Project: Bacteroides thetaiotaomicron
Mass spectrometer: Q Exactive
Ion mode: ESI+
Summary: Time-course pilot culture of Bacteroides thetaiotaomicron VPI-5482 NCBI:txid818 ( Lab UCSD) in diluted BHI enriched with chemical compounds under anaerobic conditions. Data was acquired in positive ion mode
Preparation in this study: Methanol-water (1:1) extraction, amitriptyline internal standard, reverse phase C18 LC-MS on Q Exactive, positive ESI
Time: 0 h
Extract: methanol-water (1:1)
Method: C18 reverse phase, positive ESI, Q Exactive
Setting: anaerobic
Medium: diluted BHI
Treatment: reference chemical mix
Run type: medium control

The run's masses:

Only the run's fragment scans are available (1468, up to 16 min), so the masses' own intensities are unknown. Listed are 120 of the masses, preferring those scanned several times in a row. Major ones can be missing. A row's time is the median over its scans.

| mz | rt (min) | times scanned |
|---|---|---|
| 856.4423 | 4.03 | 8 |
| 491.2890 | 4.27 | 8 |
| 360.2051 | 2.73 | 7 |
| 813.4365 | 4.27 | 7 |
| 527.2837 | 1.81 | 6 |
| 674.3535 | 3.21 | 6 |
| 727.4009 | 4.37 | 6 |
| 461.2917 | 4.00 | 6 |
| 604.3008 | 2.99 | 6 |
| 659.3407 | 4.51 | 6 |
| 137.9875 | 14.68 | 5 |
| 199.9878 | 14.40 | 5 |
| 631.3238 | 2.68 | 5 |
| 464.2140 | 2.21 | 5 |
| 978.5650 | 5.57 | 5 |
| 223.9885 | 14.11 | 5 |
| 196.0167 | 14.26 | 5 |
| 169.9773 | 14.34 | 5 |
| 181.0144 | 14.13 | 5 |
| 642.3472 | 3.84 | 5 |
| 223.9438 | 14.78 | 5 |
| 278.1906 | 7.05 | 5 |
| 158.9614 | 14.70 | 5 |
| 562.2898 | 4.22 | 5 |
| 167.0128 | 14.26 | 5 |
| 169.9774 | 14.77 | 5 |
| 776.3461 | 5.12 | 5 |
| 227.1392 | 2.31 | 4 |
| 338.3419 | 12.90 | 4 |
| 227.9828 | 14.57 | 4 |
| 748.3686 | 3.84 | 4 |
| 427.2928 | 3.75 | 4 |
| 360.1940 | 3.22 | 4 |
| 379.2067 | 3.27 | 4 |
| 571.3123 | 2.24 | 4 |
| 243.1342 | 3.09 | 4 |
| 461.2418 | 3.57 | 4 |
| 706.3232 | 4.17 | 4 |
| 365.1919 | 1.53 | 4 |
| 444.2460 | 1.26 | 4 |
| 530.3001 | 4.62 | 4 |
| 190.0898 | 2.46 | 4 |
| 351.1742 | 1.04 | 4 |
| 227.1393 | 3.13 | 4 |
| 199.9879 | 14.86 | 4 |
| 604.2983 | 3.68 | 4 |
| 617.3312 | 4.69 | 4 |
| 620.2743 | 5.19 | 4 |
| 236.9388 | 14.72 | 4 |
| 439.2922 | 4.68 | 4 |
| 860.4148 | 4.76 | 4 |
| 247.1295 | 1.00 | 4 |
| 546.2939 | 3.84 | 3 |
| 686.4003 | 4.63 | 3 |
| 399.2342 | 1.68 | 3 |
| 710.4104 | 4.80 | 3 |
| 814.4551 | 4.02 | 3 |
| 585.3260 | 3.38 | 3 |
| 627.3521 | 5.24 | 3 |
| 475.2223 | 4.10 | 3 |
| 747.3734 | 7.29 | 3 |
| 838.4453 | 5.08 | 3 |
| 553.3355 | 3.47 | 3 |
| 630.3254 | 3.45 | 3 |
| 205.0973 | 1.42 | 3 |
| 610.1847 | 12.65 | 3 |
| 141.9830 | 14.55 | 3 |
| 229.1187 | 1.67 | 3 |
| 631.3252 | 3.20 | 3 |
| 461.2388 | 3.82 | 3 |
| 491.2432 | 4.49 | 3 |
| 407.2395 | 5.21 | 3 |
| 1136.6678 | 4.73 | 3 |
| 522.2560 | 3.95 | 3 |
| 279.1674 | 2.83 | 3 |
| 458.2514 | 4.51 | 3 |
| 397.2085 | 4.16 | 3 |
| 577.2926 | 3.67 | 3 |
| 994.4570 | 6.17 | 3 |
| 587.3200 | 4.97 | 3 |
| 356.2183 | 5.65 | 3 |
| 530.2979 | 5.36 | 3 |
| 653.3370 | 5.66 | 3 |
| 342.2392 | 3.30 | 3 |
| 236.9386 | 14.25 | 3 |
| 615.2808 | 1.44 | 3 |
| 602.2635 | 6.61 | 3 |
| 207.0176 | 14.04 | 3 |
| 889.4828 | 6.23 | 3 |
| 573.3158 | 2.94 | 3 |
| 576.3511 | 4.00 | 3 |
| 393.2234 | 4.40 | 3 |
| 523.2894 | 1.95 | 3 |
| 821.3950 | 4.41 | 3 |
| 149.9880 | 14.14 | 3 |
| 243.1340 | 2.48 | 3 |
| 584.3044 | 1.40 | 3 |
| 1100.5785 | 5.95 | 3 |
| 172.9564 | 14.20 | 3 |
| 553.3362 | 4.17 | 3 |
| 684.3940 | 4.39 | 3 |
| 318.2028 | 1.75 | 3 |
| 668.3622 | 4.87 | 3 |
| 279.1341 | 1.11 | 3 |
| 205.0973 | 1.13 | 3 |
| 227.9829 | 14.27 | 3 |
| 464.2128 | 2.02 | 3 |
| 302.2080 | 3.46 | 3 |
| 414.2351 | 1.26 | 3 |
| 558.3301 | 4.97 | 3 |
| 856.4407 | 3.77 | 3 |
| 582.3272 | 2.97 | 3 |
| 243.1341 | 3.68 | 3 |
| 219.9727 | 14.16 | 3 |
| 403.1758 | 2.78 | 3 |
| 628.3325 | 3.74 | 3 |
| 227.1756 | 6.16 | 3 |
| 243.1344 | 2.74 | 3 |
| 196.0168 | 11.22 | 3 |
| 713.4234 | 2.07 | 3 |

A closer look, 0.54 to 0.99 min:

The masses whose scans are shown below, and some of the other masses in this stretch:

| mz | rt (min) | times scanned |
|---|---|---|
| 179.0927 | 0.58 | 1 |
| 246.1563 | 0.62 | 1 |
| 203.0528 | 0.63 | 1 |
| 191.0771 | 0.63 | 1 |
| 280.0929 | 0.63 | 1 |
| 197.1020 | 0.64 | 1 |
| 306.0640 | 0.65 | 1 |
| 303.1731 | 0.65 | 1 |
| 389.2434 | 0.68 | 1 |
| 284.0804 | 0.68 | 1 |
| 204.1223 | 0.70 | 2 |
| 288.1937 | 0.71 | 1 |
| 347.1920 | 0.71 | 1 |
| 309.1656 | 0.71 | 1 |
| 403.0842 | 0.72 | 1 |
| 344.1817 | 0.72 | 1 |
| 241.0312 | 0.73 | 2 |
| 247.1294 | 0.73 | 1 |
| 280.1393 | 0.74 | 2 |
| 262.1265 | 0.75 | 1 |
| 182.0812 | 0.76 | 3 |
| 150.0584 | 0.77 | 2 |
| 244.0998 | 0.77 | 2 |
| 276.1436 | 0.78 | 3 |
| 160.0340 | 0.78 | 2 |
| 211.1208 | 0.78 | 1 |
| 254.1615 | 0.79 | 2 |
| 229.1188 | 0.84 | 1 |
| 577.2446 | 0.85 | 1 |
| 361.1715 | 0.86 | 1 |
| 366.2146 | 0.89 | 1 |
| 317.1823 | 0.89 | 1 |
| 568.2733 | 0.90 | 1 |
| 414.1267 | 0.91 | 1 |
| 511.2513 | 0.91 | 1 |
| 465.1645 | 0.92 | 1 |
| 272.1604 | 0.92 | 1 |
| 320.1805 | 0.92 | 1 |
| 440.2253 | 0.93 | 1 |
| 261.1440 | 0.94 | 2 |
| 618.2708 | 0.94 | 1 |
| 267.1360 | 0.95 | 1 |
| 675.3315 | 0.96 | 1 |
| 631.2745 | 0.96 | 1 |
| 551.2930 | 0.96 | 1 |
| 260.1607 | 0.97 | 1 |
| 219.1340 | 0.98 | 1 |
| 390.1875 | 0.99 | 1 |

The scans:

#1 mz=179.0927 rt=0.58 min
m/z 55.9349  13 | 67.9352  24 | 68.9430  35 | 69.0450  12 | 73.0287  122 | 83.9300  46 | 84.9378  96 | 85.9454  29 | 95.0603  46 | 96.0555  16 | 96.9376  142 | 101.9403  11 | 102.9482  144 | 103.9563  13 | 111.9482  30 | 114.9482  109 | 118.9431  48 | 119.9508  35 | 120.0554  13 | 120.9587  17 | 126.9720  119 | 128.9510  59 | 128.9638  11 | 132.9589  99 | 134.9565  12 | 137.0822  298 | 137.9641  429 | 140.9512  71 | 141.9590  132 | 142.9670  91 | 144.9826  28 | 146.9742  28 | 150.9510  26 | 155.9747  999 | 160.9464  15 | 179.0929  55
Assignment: Likely inorganic or metal-containing ion.

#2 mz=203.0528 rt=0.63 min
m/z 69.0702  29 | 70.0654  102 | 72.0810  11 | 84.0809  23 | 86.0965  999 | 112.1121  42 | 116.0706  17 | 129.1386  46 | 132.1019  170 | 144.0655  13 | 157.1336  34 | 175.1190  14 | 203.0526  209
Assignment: No formula scored well. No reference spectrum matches.

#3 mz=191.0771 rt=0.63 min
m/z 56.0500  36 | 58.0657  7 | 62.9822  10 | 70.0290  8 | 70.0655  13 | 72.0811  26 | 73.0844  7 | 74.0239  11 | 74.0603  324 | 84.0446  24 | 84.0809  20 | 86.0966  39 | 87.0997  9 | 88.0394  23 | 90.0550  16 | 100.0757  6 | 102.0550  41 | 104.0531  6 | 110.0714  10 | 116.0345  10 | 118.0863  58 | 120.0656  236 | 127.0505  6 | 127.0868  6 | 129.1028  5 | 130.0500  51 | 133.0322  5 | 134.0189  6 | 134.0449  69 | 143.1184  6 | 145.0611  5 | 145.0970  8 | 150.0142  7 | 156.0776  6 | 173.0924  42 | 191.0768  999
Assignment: Small ions: 130.0500 C5H8NO3+, 120.0656 C4H10NO3+, 118.0863 C5H12NO2+, 88.0394 C3H6NO2+. Ranked ion formulas (unconfirmed): C5H11N4O4+ 0.37. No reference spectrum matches.

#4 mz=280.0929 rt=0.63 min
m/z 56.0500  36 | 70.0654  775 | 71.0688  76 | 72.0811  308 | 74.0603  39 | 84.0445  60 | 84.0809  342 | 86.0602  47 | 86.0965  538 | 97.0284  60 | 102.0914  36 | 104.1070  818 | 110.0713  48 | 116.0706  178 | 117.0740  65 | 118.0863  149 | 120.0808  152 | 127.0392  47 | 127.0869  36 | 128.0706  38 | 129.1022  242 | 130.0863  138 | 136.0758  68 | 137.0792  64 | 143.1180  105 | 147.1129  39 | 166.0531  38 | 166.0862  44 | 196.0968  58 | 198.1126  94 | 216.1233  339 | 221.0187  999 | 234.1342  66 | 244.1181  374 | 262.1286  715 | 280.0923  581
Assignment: [M+Na]+ of C8H20NO6P; best candidate, uncertain: Glycero-3-phosphocholine, C[N+](C)(C)CCOP(=O)([O-])OCC(O)CO.
Assigned peaks: 70.0654 = C4H8N+; 72.0811 = C4H10N+; 84.0445 = C4H6NO+; 84.0809 = C5H10N+; 86.0602 = C4H8NO+; 86.0965 = C5H12N+ loss of C3H8NaO6P; 97.0284 = C5H5O2+; 104.1070 = C5H14NO+ loss of C3H6NaO5P; 116.0706 = C5H10NO2+; 118.0863 = C5H12NO2+ loss of C3H8NaO4P; 120.0808 = C8H10N+; 127.0392 = C6H7O3+; 130.0863 = C6H12NO2+; 136.0758 = C8H10NO+; 221.0187 = C5H11NaO6P+ loss of C3H9N; 280.0923 = C8H20NNaO6P+ precursor
Ranked candidates for C8H20NO6P [M+Na]+: Glycero-3-phosphocholine, C[N+](C)(C)CCOP(=O)([O-])OCC(O)CO, p=68%; beta-glycerylphosphocholine, C[N+](C)(C)CCOP(=O)([O-])OC(CO)CO, p=8%; other, p=24%

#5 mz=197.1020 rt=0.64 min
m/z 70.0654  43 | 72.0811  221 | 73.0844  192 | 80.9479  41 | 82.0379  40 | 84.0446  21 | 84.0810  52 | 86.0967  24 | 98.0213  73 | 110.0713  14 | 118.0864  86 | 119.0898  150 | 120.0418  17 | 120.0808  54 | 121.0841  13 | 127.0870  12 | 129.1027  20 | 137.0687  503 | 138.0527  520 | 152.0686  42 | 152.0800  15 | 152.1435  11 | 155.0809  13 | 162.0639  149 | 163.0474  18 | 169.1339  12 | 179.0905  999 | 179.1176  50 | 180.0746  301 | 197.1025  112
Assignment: Losses from the precursor: NH3 to 180.0746, H2O to 179.0905, H2O + NH3 to 162.0639. Small ions: 118.0864 C5H12NO2+, 84.0810 C5H10N+, 72.0811 C4H10N+. No formula scored well. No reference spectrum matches.

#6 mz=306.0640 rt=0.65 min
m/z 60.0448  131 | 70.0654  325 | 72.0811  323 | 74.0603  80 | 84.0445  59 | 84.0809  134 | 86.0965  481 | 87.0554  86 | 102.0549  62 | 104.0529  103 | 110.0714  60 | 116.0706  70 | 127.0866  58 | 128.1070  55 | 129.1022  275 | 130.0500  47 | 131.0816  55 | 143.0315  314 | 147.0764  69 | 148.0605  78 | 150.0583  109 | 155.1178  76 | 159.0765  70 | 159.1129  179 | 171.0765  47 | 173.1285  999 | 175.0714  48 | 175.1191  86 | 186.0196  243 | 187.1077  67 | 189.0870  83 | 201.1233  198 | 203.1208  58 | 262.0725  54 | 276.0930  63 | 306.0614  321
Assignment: Small ions: 148.0605 C5H10NO4+, 128.1070 C7H14NO+, 116.0706 C5H10NO2+, 110.0714 C5H8N3+, 102.0549 C4H8NO2+, 87.0554 C3H7N2O+, 86.0965 C5H12N+, 84.0809 C5H10N+, 84.0445 C4H6NO+, 74.0603 C3H8NO+, 72.0811 C4H10N+, 70.0654 C4H8N+, 60.0448 C2H6NO+. Often a marker: 86.0965 (leucine or isoleucine immonium), 70.0654 (proline immonium); isomers are possible. No formula scored well. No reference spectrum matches.

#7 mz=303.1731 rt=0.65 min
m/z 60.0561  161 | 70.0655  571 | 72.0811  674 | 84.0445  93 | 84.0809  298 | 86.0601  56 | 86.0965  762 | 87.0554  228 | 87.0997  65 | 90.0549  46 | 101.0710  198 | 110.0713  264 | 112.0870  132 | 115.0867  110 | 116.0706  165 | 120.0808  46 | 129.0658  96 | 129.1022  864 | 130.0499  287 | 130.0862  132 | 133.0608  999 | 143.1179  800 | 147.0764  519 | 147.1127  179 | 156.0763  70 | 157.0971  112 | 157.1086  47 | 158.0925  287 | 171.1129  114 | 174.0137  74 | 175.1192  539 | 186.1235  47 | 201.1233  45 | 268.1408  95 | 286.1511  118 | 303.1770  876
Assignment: Small ions: 171.1129 C8H15N2O2+, 157.0971 C7H13N2O2+, 147.1127 C6H15N2O2+, 147.0764 C5H11N2O3+, 143.1179 C7H15N2O+, 130.0862 C6H12NO2+, 130.0499 C5H8NO3+, 129.1022 C6H13N2O+, 129.0658 C5H9N2O2+, 116.0706 C5H10NO2+, 115.0867 C5H11N2O+, 101.0710 C4H9N2O+, 87.0554 C3H7N2O+, 86.0965 C5H12N+, 86.0601 C4H8NO+, 84.0809 C5H10N+, 84.0445 C4H6NO+, 72.0811 C4H10N+, 70.0655 C4H8N+. Often a marker: 86.0965 (leucine or isoleucine immonium), 84.0809 (lysine or pipecolate immonium), 70.0655 (proline immonium); isomers are possible. Ranked ion formulas (unconfirmed): C14H27N2O3S+ 0.10. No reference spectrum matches.

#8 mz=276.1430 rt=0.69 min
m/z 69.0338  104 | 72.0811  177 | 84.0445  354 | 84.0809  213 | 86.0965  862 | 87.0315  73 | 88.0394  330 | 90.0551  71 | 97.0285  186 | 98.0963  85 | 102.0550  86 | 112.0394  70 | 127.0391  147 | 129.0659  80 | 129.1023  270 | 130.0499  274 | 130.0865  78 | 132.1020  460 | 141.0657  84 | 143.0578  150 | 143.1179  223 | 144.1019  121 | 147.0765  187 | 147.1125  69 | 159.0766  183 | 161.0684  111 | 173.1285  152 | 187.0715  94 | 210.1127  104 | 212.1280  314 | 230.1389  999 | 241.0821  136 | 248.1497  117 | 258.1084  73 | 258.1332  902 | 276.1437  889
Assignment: The ion is C11H19N5NaO2+. Likely class: Carboxylic acids and derivatives. Another ion of the same compound would help confirm this.
Assigned peaks: 69.0338 = C4H5O+; 72.0811 = C4H10N+; 84.0445 = C4H6NO+ loss of C7H13N4NaO; 84.0809 = C5H10N+ loss of C6H9N4NaO2; 86.0965 = C5H12N+ loss of C6H7N4NaO2; 88.0394 = C3H6NO2+ loss of C8H13N4Na; 90.0551 = C3H8NO2+ loss of C8H11N4Na; 97.0285 = C5H5O2+ loss of C6H14N5Na; 98.0963 = C6H12N+ loss of C5H7N4NaO2; 102.0550 = C4H8NO2+ loss of C7H11N4Na; 112.0394 = C5H6NO2+ loss of C6H13N4Na; 127.0391 = C7H6NNa+•; 129.0659 = C5H9N2O2+ loss of C6H10N3Na; 129.1023 = C6H13N2O+ loss of C5H6N3NaO; 130.0499 = C6H7N2Na+•; 130.0865 = C6H12NO2+ loss of C5H7N4Na; 132.1020 = C6H14NO2+ loss of C5H5N4Na; 141.0657 = C6H9N2O2+ loss of C5H10N3Na; 143.0578 = C7H8N2Na+ loss of C4H11N3O2; 143.1179 = C7H15N2O+ loss of C4H4N3NaO; 144.1019 = C7H14NO2+ loss of C4H5N4Na; 147.1125 = C6H15N2O2+ loss of C5H4N3Na; 159.0766 = C7H10N3Na+•; 161.0684 = C7H10N2NaO+ loss of C4H9N3O; 173.1285 = C8H17N2O2+ loss of C3H2N3Na; 258.1332 = C11H17N5NaO+ loss of H2O; 276.1437 = C11H19N5NaO2+ precursor

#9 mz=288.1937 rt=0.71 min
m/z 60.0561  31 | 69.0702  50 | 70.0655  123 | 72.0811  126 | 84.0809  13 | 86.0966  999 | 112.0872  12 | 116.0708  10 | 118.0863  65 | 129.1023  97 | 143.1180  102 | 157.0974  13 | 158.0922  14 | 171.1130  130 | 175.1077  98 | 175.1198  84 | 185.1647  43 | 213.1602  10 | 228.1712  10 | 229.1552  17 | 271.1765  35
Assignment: Tentatively Ile-Gly-Val, CCC(C)C(N)C(=O)NCC(=O)NC(C(=O)O)C(C)C or a related isomer (C13H25N3O4, [M+H]+).
Assigned peaks: 69.0702 = C5H9+; 70.0655 = C4H8N+; 72.0811 = C4H10N+; 86.0966 = C5H12N+; 118.0863 = C5H12NO2+ loss of C8H14N2O2; 129.1023 = C6H13N2O+ loss of C7H13NO3; 143.1180 = C7H15N2O+ loss of C6H11NO3; 171.1130 = C8H15N2O2+ loss of C5H11NO2; 175.1077 = C7H15N2O3+ loss of C6H11NO; 185.1647 = C10H21N2O+ loss of C3H5NO3

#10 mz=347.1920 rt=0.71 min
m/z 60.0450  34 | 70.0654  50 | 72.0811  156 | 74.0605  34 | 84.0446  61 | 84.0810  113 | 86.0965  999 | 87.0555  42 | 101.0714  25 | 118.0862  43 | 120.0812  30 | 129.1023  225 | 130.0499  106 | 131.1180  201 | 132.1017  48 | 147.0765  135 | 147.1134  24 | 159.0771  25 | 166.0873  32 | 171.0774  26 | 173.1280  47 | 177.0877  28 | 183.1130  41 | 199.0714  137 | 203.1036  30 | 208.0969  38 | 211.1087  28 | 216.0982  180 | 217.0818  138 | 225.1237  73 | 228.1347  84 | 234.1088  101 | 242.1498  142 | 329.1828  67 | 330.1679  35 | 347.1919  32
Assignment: Tentatively Ile-Gln-Ser, CCC(C)C(N)C(=O)NC(CCC(N)=O)C(=O)NC(CO)C(=O)O or a related isomer (C14H26N4O6, [M+H]+).
Assigned peaks: 70.0654 = C4H8N+; 72.0811 = C4H10N+; 84.0446 = C4H6NO+; 84.0810 = C5H10N+; 86.0965 = C5H12N+; 87.0555 = C3H7N2O+; 118.0862 = C5H12NO2+; 129.1023 = C6H13N2O+; 130.0499 = C5H8NO3+; 131.1180 = C6H15N2O+; 132.1017 = C6H14NO2+; 147.0765 = C5H11N2O3+; 173.1280 = C8H17N2O2+ loss of C6H10N2O4; 183.1130 = C9H15N2O2+ loss of C5H12N2O4; 199.0714 = C8H11N2O4+ loss of C6H16N2O2; 216.0982 = C8H14N3O4+ loss of C6H13NO2; 217.0818 = C8H13N2O5+ loss of C6H14N2O; 225.1237 = C11H17N2O3+ loss of C3H10N2O3; 228.1347 = C10H18N3O3+ loss of C4H9NO3; 234.1088 = C8H16N3O5+ loss of C6H11NO; 242.1498 = C11H20N3O3+ loss of C3H7NO3; 329.1828 = C14H25N4O5+ loss of H2O; 347.1919 = C14H27N4O6+ precursor
Ranked candidates for C14H26N4O6 [M+H]+: Ile-Gln-Ser, CCC(C)C(N)C(=O)NC(CCC(N)=O)C(=O)NC(CO)C(=O)O, p=20%; Leu-Gln-Ser, CC(C)CC(N)C(=O)NC(CCC(N)=O)C(=O)NC(CO)C(=O)O, p=12%; other, p=68%

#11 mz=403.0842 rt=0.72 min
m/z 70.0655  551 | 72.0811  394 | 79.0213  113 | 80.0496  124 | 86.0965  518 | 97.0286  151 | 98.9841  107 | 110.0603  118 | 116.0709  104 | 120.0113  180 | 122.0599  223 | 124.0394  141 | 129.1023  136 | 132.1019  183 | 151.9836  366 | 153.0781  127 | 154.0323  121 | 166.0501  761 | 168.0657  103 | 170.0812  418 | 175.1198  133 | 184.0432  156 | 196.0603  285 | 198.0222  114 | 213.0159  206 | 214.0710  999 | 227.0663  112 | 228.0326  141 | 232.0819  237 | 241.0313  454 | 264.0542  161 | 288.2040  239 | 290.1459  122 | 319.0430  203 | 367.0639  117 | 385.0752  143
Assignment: Losses from the precursor: 2 H2O to 367.0639, C6H10O5 to 241.0313. Small ions: 170.0812 C8H12NO3+, 168.0657 C8H10NO3+, 132.1019 C6H14NO2+, 129.1023 C6H13N2O+, 124.0394 C6H6NO2+, 122.0599 C7H8NO+, 116.0709 C5H10NO2+, 110.0603 C6H8NO+, 97.0286 C5H5O2+, 86.0965 C5H12N+, 80.0496 C5H6N+, 72.0811 C4H10N+, 70.0655 C4H8N+. Often a marker: 86.0965 (leucine or isoleucine immonium), 70.0655 (proline immonium); isomers are possible. Ranked ion formulas (unconfirmed): C12H23N2O9S2+ 0.14. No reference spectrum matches.

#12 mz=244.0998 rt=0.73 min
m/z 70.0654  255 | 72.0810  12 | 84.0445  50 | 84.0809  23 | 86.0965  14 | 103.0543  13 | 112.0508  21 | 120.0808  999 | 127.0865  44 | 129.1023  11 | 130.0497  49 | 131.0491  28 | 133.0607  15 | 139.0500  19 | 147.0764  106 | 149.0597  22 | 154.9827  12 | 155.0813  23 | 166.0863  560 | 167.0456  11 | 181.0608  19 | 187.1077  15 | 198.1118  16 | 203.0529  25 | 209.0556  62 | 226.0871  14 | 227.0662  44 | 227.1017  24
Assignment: Ranked ion formulas (unconfirmed): C11H18NO3S+ 0.79. The first would be C11H17NO3S as [M+H]+. Under C11H18NO3S+: peaks explained: 166.0863 C9H12NO2+, 130.0497 C5H8NO3+, 120.0808 C8H10N+, 84.0445 C4H6NO+, 70.0654 C4H8N+. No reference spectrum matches.

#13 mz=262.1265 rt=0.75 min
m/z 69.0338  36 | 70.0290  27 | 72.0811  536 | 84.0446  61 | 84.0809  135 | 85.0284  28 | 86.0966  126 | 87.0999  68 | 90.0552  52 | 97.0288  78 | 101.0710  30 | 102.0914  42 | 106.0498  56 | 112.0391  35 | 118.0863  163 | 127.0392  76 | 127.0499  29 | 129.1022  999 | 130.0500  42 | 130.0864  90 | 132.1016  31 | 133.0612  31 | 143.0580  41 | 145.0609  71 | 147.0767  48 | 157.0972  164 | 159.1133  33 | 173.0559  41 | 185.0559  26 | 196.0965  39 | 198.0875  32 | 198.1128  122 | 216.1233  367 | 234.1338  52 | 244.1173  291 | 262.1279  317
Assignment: Small ions: 157.0972 C7H13N2O2+, 129.1022 C6H13N2O+, 118.0863 C5H12NO2+, 106.0498 C3H8NO3+, 90.0552 C3H8NO2+, 86.0966 C5H12N+, 84.0809 C5H10N+, 84.0446 C4H6NO+, 72.0811 C4H10N+. No formula scored well. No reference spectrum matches.

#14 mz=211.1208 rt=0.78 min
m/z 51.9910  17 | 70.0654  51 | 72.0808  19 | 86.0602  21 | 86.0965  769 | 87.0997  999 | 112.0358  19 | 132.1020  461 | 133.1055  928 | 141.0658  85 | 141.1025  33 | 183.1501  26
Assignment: Small ions: 141.0658 C6H9N2O2+, 132.1020 C6H14NO2+, 86.0965 C5H12N+, 70.0654 C4H8N+. Often a marker: 86.0965 (leucine or isoleucine immonium); isomers are possible. No formula scored well. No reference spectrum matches.

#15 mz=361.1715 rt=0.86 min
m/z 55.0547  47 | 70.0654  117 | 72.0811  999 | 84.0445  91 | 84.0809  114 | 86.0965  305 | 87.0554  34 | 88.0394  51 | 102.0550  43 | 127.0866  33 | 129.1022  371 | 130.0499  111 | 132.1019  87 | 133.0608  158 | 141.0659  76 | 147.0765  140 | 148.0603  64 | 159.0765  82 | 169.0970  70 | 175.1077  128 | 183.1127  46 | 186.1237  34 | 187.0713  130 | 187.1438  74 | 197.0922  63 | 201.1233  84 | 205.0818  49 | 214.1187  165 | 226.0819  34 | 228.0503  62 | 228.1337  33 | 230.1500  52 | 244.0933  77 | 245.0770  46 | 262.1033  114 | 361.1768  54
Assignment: Tentatively Val-Asn-Glu, CC(C)C(N)C(=O)NC(CC(N)=O)C(=O)NC(CCC(=O)O)C(=O)O or a related isomer (C14H24N4O7, [M+H]+).
Assigned peaks: 55.0547 = C4H7+; 70.0654 = C4H8N+; 72.0811 = C4H10N+; 84.0445 = C4H6NO+; 84.0809 = C5H10N+; 86.0965 = C5H12N+; 88.0394 = C3H6NO2+; 102.0550 = C4H8NO2+; 129.1022 = C6H13N2O+; 130.0499 = C5H8NO3+; 132.1019 = C6H14NO2+; 133.0608 = C4H9N2O3+; 141.0659 = C6H9N2O2+; 147.0765 = C5H11N2O3+; 148.0603 = C5H10NO4+; 159.0765 = C6H11N2O3+; 169.0970 = C8H13N2O2+ loss of C6H12N2O5; 175.1077 = C7H15N2O3+ loss of C7H10N2O4; 183.1127 = C9H15N2O2+ loss of C5H10N2O5; 187.0713 = C7H11N2O4+ loss of C7H14N2O3; 187.1438 = C9H19N2O2+ loss of C5H6N2O5; 197.0922 = C9H13N2O3+ loss of C5H12N2O4; 201.1233 = C9H17N2O3+ loss of C5H8N2O4; 205.0818 = C7H13N2O5+ loss of C7H12N2O2; 214.1187 = C9H16N3O3+ loss of C5H9NO4; 228.0503 = C9H10NO6+ loss of C5H15N3O; 230.1500 = C10H20N3O3+ loss of C4H5NO4; 244.0933 = C9H14N3O5+ loss of C5H11NO2; 245.0770 = C9H13N2O6+ loss of C5H12N2O; 262.1033 = C9H16N3O6+ loss of C5H9NO

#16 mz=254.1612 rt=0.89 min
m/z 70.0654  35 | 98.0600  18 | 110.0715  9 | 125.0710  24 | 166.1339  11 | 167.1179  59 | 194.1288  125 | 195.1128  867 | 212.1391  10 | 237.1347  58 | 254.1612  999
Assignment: Tentatively Verpacamide A, NC(N)=NCCCC1NC(=O)C2CCCN2C1=O or a related isomer (C11H19N5O2, [M+H]+).
Assigned peaks: 70.0654 = C4H8N+ loss of C7H12N4O2; 167.1179 = C9H15N2O+ loss of C2H5N3O; 194.1288 = C10H16N3O+ loss of CH4N2O; 195.1128 = C10H15N2O2+ loss of CH5N3; 237.1347 = C11H17N4O2+ loss of NH3; 254.1612 = C11H20N5O2+ precursor

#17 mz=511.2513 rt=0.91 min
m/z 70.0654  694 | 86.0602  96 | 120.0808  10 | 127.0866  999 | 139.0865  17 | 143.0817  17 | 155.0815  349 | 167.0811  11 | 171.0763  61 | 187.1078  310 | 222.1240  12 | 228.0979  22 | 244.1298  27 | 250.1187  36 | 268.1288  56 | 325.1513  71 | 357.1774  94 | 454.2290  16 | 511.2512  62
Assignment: Tentatively CC(NC(=O)C1CCCN1C(=O)CNC(=O)C1CC(O)CN1C(=O)C1CCCN1C(=O)CN)C(=O)O or a related isomer (C22H34N6O8, [M+H]+).
Assigned peaks: 70.0654 = C4H8N+; 86.0602 = C4H8NO+; 127.0866 = C6H11N2O+; 155.0815 = C7H11N2O2+; 171.0763 = C7H11N2O3+; 187.1078 = C8H15N2O3+; 268.1288 = C12H18N3O4+; 325.1513 = C14H21N4O5+ loss of C8H14N2O3; 357.1774 = C15H25N4O6+ loss of C7H10N2O2; 511.2512 = C22H35N6O8+ precursor

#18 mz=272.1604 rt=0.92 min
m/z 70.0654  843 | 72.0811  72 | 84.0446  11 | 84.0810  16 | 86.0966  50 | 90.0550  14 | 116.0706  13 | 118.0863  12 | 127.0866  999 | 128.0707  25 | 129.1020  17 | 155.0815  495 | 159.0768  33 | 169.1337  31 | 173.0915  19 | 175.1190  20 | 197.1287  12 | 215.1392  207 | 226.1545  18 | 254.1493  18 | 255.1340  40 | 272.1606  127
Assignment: Tentatively Gly-Pro-Val, CC(C)C(NC(=O)C1CCCN1C(=O)CN)C(=O)O or a related isomer (C12H21N3O4, [M+H]+).
Assigned peaks: 70.0654 = C4H8N+; 72.0811 = C4H10N+; 86.0966 = C5H12N+ loss of C7H10N2O4; 127.0866 = C6H11N2O+ loss of C6H11NO3; 155.0815 = C7H11N2O2+ loss of C5H11NO2; 215.1392 = C10H19N2O3+ loss of C2H3NO; 272.1606 = C12H22N3O4+ precursor

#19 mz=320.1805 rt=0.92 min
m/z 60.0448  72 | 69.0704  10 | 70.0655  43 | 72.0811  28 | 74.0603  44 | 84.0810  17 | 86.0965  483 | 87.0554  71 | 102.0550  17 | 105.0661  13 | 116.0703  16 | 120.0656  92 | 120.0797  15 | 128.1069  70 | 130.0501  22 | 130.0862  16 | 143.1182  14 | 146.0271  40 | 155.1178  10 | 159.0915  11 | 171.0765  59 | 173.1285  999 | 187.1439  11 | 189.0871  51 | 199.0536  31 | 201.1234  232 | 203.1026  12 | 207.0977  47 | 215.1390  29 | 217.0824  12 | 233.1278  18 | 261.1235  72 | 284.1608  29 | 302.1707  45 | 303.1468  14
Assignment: Ion C13H26N3O6+, likely [M+H]+ of C13H25N3O6; structure open.
Assigned peaks: 60.0448 = C2H6NO+; 70.0655 = C4H8N+; 74.0603 = C3H8NO+; 86.0965 = C5H12N+; 87.0554 = C3H7N2O+; 120.0656 = C4H10NO3+; 128.1069 = C7H14NO+ loss of C6H12N2O5; 171.0765 = C7H11N2O3+ loss of C6H15NO3; 173.1285 = C8H17N2O2+ loss of C5H9NO4; 189.0871 = C7H13N2O4+ loss of C6H13NO2; 201.1234 = C9H17N2O3+ loss of C4H9NO3; 207.0977 = C7H15N2O5+ loss of C6H11NO; 302.1707 = C13H24N3O5+ loss of H2O

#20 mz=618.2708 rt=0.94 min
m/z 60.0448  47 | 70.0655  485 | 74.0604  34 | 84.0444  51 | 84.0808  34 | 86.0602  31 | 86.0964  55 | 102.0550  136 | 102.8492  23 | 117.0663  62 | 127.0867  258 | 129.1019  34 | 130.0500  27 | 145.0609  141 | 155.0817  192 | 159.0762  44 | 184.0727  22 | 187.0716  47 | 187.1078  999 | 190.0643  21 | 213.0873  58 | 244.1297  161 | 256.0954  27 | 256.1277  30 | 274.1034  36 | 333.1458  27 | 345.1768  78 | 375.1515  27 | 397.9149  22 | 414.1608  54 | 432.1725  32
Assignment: Best ion formula, uncertain: C24H40N7O12+.
Assigned peaks: 60.0448 = C2H6NO+; 70.0655 = C4H8N+; 84.0444 = C4H6NO+; 86.0964 = C5H12N+; 102.0550 = C4H8NO2+; 117.0663 = C4H9N2O2+; 127.0867 = C6H11N2O+; 145.0609 = C5H9N2O3+; 155.0817 = C7H11N2O2+; 159.0762 = C6H11N2O3+; 187.0716 = C7H11N2O4+; 187.1078 = C8H15N2O3+; 213.0873 = C9H13N2O4+

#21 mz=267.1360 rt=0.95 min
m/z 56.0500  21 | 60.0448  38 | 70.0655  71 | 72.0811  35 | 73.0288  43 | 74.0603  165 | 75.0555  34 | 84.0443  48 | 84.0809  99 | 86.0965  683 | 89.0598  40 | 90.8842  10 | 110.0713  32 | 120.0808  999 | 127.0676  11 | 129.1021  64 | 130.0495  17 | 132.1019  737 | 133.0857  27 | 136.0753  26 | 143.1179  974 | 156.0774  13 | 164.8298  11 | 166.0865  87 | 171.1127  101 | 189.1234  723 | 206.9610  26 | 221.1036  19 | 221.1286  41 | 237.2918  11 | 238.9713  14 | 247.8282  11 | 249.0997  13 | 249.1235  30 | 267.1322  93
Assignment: Best ion formula, uncertain: C13H19N2O4+.
Assigned peaks: 70.0655 = C4H8N+ loss of C9H11NO4; 73.0288 = C3H5O2+ loss of C10H14N2O2; 74.0603 = C3H8NO+ loss of C10H11NO3; 84.0443 = C4H6NO+ loss of C9H13NO3; 84.0809 = C5H10N+ loss of C8H9NO4; 86.0965 = C5H12N+ loss of C8H7NO4; 89.0598 = C4H9O2+ loss of C9H10N2O2; 120.0808 = C8H10N+ loss of C5H9NO4; 129.1021 = C6H13N2O+ loss of C7H6O3; 132.1019 = C6H14NO2+ loss of C7H5NO2; 143.1179 = C7H15N2O+ loss of C6H4O3; 166.0865 = C9H12NO2+ loss of C4H7NO2; 171.1127 = C8H15N2O2+ loss of C5H4O2; 221.1286 = C12H17N2O2+ loss of CH2O2; 267.1322 = C13H19N2O4+ precursor

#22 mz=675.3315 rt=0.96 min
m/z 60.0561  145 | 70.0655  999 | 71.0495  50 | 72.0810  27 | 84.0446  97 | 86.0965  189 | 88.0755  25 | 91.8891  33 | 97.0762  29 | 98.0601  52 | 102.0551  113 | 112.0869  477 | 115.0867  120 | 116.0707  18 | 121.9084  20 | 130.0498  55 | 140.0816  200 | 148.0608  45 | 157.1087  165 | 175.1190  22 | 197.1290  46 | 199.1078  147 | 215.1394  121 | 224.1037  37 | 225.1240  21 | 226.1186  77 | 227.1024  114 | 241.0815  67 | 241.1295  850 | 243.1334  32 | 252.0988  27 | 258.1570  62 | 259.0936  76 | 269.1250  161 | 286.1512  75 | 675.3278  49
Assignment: Tentatively CC(C)CC(NC(=O)C(CCC(=O)O)NC(=O)C(N)CCCN=C(N)N)C(=O)NC(CCC(=O)O)C(=O)NC(CCC(=O)O)C(=O)O or a related isomer (C27H46N8O12, [M+H]+).
Assigned peaks: 70.0655 = C4H8N+; 71.0495 = C4H7O+; 84.0446 = C4H6NO+; 86.0965 = C5H12N+; 98.0601 = C5H8NO+; 102.0551 = C4H8NO2+; 112.0869 = C5H10N3+; 115.0867 = C5H11N2O+; 130.0498 = C5H8NO3+; 140.0816 = C6H10N3O+; 148.0608 = C5H10NO4+; 157.1087 = C6H13N4O+; 197.1290 = C10H17N2O2+; 199.1078 = C9H15N2O3+; 215.1394 = C10H19N2O3+; 226.1186 = C10H16N3O3+; 227.1024 = C10H15N2O4+; 241.0815 = C10H13N2O5+; 241.1295 = C10H17N4O3+; 258.1570 = C10H20N5O3+; 259.0936 = C11H11N6O2+; 286.1512 = C11H20N5O4+; 675.3278 = C27H47N8O12+ precursor

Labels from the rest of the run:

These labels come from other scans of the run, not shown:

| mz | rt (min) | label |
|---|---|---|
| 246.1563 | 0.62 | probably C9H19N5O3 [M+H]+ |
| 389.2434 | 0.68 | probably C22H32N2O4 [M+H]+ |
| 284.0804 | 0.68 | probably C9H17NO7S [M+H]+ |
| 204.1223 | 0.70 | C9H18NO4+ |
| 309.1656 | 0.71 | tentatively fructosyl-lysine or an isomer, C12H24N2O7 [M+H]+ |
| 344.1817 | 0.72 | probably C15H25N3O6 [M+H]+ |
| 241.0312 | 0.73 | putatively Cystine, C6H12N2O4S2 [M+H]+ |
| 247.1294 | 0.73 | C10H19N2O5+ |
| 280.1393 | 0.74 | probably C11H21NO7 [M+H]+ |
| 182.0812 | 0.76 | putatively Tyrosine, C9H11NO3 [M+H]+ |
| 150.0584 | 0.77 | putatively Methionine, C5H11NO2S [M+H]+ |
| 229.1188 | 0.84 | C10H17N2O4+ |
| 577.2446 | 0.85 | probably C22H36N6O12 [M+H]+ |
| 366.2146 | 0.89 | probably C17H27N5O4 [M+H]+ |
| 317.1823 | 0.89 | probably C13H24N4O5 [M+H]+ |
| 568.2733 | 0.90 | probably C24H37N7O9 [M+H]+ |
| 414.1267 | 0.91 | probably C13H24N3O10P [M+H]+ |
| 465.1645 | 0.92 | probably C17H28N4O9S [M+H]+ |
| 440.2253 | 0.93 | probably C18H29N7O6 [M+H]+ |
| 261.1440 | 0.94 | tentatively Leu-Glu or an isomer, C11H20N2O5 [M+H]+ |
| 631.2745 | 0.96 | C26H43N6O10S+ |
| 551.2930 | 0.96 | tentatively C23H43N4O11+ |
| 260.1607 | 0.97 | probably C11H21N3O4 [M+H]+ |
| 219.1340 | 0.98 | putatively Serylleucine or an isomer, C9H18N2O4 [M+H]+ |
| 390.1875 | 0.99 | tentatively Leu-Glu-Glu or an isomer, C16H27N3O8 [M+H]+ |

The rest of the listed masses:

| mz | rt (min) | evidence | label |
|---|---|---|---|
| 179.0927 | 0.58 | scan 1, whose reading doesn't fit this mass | unknown |
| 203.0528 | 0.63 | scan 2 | unknown |
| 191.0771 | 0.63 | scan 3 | unknown |
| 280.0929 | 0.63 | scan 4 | tentatively Glycero-3-phosphocholine, C8H20NO6P [M+Na]+ |
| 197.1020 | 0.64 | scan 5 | unknown |
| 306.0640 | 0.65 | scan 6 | unknown |
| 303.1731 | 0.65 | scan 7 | unknown |
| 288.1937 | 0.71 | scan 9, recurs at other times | tentatively Ile-Gly-Val or an isomer, C13H25N3O4 [M+H]+ (perhaps background, or a peak's tail) |
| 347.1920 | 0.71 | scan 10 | tentatively Ile-Gln-Ser or an isomer, C14H26N4O6 [M+H]+ |
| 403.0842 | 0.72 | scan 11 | unknown |
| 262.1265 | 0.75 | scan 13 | unknown |
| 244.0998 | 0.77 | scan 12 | unknown |
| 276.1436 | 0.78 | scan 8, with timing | probably [M+Na]+ of the molecule that gives 254.1615 (tentatively Verpacamide A or an isomer) |
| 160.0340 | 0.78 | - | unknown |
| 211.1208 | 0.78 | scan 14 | unknown |
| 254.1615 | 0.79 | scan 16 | tentatively Verpacamide A or an isomer, C11H19N5O2 [M+H]+ |
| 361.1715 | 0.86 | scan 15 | tentatively Val-Asn-Glu or an isomer, C14H24N4O7 [M+H]+ |
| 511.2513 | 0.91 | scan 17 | tentatively CC(NC(=O)C1CCCN1C(=O)CNC(=O)C1CC(O)CN1C(=O)C1CCCN1C(=O)CN)C(=O)O or an isomer, C22H34N6O8 [M+H]+ |
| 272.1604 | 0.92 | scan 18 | tentatively Gly-Pro-Val or an isomer, C12H21N3O4 [M+H]+ |
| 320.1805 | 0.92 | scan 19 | probably C13H25N3O6 [M+H]+ |
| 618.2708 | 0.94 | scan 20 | tentatively C24H40N7O12+ |
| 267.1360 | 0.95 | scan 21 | tentatively C13H19N2O4+ |
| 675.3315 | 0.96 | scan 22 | tentatively CC(C)CC(NC(=O)C(CCC(=O)O)NC(=O)C(N)CCCN=C(N)N)C(=O)NC(CCC(=O)O)C(=O)NC(CCC(=O)O)C(=O)O or an isomer, C27H46N8O12 [M+H]+ |

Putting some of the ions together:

- At 0.79 min, 2 masses probably come from one molecule, tentatively Verpacamide A or an isomer (C11H19N5O2): 254.1615 [M+H]+ and 276.1436 [M+Na]+.